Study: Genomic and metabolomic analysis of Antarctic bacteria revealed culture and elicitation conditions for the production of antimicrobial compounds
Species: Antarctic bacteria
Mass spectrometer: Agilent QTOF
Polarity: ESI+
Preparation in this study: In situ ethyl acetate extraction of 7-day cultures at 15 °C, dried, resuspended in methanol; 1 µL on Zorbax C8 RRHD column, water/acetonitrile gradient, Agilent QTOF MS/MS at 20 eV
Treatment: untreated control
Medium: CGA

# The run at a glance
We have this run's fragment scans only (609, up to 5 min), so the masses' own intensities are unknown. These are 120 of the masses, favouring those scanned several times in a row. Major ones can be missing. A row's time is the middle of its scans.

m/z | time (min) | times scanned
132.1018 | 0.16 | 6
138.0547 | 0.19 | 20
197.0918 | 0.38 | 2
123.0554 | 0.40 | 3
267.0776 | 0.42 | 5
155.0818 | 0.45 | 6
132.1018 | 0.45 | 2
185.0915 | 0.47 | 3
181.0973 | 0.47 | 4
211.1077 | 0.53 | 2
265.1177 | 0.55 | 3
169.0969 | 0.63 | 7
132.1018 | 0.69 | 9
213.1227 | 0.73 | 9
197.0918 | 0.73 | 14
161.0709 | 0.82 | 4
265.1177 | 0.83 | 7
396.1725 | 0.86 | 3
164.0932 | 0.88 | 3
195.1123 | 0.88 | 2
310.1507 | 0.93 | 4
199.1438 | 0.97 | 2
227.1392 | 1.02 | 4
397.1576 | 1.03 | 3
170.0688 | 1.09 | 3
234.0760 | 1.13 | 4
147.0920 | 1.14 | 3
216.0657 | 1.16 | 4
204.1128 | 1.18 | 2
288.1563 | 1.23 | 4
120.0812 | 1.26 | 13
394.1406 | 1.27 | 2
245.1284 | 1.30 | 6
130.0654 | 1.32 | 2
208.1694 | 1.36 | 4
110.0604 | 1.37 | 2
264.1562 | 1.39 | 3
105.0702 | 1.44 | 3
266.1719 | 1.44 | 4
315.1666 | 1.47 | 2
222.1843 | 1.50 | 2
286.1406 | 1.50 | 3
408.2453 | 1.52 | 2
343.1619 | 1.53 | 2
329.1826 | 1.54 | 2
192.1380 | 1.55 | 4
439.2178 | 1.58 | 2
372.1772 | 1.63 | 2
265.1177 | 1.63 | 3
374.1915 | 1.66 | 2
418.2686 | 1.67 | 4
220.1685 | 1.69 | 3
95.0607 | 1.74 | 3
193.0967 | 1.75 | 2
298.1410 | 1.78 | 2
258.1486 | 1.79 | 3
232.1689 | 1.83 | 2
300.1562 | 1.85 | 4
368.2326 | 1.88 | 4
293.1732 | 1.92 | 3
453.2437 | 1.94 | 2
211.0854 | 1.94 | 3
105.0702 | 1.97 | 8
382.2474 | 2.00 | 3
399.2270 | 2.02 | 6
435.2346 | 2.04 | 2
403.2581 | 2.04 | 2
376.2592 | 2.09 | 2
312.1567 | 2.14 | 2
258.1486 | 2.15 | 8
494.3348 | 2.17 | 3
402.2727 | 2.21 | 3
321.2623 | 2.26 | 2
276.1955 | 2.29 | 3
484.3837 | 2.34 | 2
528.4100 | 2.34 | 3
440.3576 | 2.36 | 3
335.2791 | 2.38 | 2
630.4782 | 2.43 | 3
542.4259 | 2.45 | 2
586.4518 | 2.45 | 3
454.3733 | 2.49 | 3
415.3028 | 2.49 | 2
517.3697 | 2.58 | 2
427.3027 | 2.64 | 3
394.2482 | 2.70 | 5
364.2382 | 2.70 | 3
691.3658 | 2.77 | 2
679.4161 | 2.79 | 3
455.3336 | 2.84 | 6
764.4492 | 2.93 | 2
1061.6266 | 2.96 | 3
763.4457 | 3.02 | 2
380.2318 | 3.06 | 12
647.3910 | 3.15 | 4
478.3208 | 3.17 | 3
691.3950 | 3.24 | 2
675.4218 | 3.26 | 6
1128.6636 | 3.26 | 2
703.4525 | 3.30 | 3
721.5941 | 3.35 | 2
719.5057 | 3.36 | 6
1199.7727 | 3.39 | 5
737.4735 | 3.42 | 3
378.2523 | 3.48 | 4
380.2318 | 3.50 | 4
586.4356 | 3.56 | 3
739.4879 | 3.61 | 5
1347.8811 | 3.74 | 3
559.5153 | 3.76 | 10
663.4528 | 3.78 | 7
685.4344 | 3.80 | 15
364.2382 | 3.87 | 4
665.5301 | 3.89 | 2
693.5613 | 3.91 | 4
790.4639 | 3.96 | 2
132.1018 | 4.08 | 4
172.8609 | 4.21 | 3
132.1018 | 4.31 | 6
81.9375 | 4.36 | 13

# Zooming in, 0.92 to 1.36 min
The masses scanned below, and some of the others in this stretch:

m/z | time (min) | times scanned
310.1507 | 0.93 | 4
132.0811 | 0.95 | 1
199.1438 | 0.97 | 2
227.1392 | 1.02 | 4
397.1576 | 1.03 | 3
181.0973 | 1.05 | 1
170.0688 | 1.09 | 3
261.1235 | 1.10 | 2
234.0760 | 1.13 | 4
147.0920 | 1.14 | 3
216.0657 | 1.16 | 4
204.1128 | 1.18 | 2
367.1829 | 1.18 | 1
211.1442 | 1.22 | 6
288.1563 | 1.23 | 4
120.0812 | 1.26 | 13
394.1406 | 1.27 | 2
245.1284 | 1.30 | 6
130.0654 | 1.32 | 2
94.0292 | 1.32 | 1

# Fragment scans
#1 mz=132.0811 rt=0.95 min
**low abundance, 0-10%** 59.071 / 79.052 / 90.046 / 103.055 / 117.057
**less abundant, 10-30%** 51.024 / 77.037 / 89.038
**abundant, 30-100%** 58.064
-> Ion formula C9H10N+; adduct and structure open.

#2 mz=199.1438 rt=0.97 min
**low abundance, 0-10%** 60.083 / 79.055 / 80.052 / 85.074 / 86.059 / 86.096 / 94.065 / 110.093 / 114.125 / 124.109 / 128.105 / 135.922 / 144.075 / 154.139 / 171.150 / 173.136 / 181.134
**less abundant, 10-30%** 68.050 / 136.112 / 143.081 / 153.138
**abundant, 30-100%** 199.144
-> Ion formula C10H19N2O2+; adduct and structure open. May be an in-source fragment. (p = 1.00).
Peaks:
- 68.050: C4H6N+
- 79.055: C6H7+
- 85.074: C4H9N2+
- 86.059: C4H8NO+
- 86.096: C5H12N+
- 94.065: C6H8N+
- 136.112: C9H14N+
- 143.081: C6H11N2O2+
- 153.138: C9H17N2+
- 171.150: C9H19N2O+
- 181.134: C10H17N2O+
- 199.144: precursor

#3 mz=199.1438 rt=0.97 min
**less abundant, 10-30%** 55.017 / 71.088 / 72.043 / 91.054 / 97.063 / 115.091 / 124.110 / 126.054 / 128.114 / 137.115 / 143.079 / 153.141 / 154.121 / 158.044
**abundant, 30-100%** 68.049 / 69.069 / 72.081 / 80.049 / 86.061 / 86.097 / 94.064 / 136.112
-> Ion formula C10H19N2O2+; adduct and structure open. May be an in-source fragment. (p = 0.99).
Peaks:
- 55.017: C3H3O+
- 68.049: C4H6N+
- 69.069: C5H9+
- 72.043: C3H6NO+
- 72.081: C4H10N+
- 80.049: C5H6N+
- 86.061: C4H8NO+
- 86.097: C5H12N+
- 91.054: C7H7+
- 94.064: C6H8N+
- 97.063: C6H9O+
- 124.110: C8H14N+
- 126.054: C6H8NO2+
- 136.112: C9H14N+
- 154.121: C9H16NO+

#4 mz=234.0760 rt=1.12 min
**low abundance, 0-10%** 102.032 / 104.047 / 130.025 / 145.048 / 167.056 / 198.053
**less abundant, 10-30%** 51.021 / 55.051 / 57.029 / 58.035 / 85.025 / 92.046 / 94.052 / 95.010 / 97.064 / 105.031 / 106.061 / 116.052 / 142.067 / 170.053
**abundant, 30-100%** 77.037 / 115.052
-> Best ion formula, uncertain: C12H12NO4+. This scan alone may not settle the call. Much of the strong signal is not assigned to this ion.

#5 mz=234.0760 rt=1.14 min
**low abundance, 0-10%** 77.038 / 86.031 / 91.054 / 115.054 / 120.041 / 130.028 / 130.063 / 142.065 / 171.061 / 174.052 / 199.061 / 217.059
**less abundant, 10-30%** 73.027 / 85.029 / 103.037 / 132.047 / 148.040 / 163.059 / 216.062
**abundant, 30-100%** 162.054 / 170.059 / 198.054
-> Ion formula C12H12NO4+; adduct and structure open. (p = 0.93).
Peaks:
- 73.027: C3H5O2+
- 77.038: C6H5+
- 85.029: C4H5O2+
- 91.054: C7H7+
- 115.054: C9H7+
- 142.065: C10H8N+
- 148.040: C8H6NO2+
- 162.054: C9H8NO2+
- 170.059: C11H8NO+
- 198.054: C12H8NO2+

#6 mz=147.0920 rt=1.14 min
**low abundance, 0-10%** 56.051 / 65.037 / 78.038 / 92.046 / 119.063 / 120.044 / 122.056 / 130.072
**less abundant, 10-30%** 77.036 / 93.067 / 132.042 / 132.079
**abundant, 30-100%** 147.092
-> Ion formula C9H11N2+; adduct and structure open. This scan alone may not settle the call.

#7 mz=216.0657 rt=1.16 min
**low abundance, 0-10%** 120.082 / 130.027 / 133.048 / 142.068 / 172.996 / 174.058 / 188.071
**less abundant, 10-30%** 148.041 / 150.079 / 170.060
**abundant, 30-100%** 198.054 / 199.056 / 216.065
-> Best ion formula, uncertain: C12H10NO3+. (p = 0.70).
Peaks:
- 170.060: C11H8NO+
- 188.071: C11H10NO2+
- 198.054: C12H8NO2+
- 216.065: precursor

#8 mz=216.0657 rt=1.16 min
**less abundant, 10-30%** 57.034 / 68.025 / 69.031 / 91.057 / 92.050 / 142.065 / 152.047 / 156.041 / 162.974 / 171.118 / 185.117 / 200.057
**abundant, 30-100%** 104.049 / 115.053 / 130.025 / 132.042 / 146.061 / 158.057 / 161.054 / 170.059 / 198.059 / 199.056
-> Best ion formula, uncertain: C12H10NO3+. Much of the strong signal is not assigned to this ion.

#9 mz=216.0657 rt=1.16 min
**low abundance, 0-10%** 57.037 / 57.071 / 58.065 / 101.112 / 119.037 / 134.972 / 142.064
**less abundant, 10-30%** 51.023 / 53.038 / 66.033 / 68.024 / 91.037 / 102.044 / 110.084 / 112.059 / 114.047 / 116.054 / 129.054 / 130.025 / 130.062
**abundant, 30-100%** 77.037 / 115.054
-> C12H10NO3+; most likely C12H9NO3 as [M+H]+. No structure assigned. This scan alone may not settle the call. (p = 0.74).
Peaks:
- 51.023: C4H3+
- 53.038: C4H5+
- 66.033: C4H4N+
- 77.037: C6H5+
- 115.054: C9H7+
- 142.064: C10H8N+

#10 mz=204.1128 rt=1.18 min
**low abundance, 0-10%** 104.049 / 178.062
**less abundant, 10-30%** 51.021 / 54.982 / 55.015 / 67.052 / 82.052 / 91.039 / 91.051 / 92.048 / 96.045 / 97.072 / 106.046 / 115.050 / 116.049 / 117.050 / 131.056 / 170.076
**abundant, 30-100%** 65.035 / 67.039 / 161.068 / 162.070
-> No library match. Formula: undetermined. By mass alone: 116.049 C8H6N+.

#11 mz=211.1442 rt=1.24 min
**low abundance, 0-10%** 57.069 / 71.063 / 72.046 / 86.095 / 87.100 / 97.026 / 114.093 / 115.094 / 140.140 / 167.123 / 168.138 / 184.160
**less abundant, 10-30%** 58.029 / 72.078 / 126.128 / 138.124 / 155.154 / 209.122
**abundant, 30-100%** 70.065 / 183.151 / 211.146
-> [M+H]+ of C11H18N2O2; a weak lead is Cyclo(proline-leucine), CC(C)CC1NC(=O)C2CCCN2C1=O or something close to it. (p = 0.60).
Peaks:
- 57.069: C4H9+
- 58.029: C2H4NO+
- 70.065: C4H8N+
- 72.046: C3H6NO+
- 86.095: C5H12N+
- 126.128: C8H16N+
- 155.154: C9H19N2+
- 168.138: C10H18NO+
- 211.146: precursor
Chance of each structure for C11H18N2O2 [M+H]+:
- Cyclo(proline-leucine), CC(C)CC1NC(=O)C2CCCN2C1=O 47%
- not listed 53%

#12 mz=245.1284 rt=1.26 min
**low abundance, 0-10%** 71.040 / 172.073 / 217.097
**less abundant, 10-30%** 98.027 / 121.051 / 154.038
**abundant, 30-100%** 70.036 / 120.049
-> Best ion formula, uncertain: C14H17N2O2+. This scan alone may not settle the call. Much of the strong signal is not assigned to this ion.

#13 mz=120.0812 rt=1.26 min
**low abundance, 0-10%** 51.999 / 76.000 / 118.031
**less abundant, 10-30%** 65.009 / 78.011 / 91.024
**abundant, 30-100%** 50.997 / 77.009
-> Best ion formula, uncertain: C8H10N+. This scan alone may not settle the call. Much of the strong signal is not assigned to this ion.

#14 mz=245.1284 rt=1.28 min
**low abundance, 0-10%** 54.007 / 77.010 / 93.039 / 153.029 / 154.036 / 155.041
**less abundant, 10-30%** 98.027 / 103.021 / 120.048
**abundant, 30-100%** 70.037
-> Best ion formula, uncertain: C14H17N2O2+. This scan alone may not settle the call. Much of the strong signal is not assigned to this ion.

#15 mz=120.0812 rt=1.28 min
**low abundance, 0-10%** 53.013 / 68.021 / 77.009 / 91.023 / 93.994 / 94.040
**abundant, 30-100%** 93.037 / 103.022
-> Best ion formula, uncertain: C8H10N+.

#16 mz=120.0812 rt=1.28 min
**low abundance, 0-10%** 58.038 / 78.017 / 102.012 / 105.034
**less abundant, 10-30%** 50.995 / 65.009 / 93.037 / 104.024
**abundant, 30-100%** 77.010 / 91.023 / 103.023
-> Best ion formula, uncertain: C8H10N+. Much of the strong signal is not assigned to this ion.

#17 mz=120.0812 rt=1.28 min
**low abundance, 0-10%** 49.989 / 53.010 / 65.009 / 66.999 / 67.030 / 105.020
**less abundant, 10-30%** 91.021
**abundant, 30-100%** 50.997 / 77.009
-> Best ion formula, uncertain: C8H10N+. This scan alone may not settle the call. Much of the strong signal is not assigned to this ion.

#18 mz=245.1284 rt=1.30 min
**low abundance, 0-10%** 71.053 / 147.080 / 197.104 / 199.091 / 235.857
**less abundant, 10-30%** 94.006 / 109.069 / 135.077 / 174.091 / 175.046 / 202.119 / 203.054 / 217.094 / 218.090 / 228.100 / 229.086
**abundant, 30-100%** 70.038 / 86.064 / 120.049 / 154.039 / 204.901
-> Best ion formula, uncertain: C14H17N2O2+. This scan alone may not settle the call.

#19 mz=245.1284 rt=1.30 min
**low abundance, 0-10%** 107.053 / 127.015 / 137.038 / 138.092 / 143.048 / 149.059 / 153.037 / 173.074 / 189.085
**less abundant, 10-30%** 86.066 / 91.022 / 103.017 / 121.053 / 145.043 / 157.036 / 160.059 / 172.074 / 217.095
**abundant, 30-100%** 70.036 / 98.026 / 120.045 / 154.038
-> Best ion formula, uncertain: C14H17N2O2+. This scan alone may not settle the call. Much of the strong signal is not assigned to this ion.

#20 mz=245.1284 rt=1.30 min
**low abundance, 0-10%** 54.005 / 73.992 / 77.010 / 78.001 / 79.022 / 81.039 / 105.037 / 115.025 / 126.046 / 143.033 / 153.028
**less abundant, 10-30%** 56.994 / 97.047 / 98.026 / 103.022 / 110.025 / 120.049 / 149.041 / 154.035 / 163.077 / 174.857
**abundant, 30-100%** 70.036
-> Best ion formula, uncertain: C14H17N2O2+. This scan alone may not settle the call. Much of the strong signal is not assigned to this ion.

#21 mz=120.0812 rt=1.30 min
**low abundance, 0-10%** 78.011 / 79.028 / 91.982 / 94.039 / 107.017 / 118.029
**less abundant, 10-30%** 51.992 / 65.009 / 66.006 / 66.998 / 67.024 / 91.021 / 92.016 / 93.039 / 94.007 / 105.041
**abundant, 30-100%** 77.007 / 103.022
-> Best ion formula, uncertain: C8H10N+. Much of the strong signal is not assigned to this ion.

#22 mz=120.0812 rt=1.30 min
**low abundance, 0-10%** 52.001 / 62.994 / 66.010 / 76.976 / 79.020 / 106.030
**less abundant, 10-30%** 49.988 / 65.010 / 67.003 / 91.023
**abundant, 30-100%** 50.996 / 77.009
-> Best ion formula, uncertain: C8H10N+. This scan alone may not settle the call. Much of the strong signal is not assigned to this ion.

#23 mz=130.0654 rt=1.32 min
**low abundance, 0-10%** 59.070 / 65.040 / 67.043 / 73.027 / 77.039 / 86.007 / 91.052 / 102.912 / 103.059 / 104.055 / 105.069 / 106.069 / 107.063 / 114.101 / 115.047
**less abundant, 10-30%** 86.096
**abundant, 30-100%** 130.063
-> Ion formula C9H8N+; adduct and structure open. This scan alone may not settle the call.

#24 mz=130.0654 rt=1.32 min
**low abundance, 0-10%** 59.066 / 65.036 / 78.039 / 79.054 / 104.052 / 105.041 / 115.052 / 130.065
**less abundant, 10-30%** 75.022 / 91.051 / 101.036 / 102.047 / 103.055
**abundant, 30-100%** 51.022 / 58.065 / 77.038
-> Ion formula C9H8N+; adduct and structure open. (p = 1.00).
Peaks:
- 51.022: C4H3+
- 77.038: C6H5+
- 103.055: C8H7+

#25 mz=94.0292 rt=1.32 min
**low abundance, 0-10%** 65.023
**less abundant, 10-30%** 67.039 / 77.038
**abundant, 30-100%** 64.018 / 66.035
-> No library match. Formula candidates: C5H4NO+, score 0.45. Mass differences fit CO to 66.035, CH2O to 64.018. By mass alone: 66.035 C4H4N+.

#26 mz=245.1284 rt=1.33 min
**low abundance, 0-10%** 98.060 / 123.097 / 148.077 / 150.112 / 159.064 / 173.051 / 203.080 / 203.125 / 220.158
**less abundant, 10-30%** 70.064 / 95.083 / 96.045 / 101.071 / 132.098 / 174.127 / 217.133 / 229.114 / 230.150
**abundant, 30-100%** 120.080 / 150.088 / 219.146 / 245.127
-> C14H17N2O2+; most likely C14H16N2O2 as [M+H]+. No structure assigned. (p = 0.79).
Peaks:
- 70.064: C4H8N+
- 96.045: C5H6NO+
- 98.060: C5H8NO+
- 101.071: C4H9N2O+
- 120.080: C8H10N+
- 174.127: C12H16N+
- 203.080: C11H11N2O2+
- 217.133: C13H17N2O+
- 245.127: precursor
Chance of each structure:
- cyclo(L-Phe-D-Pro), O=C1NC(Cc2ccccc2)C(=O)N2CCCC12 as [M+H]+ 7%
- Prolylyphenylalanine, O=C(O)C(Cc1ccccc1)NC(=O)C1CCCN1 as [M+H-H2O]+ 3%
- not listed 90%

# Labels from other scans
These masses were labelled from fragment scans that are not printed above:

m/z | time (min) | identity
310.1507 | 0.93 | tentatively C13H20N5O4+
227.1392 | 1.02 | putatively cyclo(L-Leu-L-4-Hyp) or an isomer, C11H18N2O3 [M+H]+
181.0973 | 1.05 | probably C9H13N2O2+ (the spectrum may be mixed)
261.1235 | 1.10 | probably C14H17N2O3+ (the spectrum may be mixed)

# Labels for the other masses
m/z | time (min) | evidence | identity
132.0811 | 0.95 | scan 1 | probably C9H10N+
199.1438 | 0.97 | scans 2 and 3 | C10H19N2O2+
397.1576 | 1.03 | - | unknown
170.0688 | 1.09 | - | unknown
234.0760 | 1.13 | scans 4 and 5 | tentatively C12H12NO4+ (the spectrum may be mixed)
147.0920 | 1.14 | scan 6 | probably C9H11N2+
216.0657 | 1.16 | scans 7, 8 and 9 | probably C12H9NO3 [M+H]+
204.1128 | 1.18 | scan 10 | unknown
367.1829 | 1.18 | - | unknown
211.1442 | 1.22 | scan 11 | tentatively Cyclo(proline-leucine) or an isomer, C11H18N2O2 [M+H]+
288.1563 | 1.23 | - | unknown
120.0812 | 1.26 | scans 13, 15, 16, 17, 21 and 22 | tentatively C8H10N+ (the spectrum may be mixed)
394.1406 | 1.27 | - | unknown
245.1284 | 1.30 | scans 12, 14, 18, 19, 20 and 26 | probably C14H16N2O2 [M+H]+
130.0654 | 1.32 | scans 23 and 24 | probably C9H8N+
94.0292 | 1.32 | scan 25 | unknown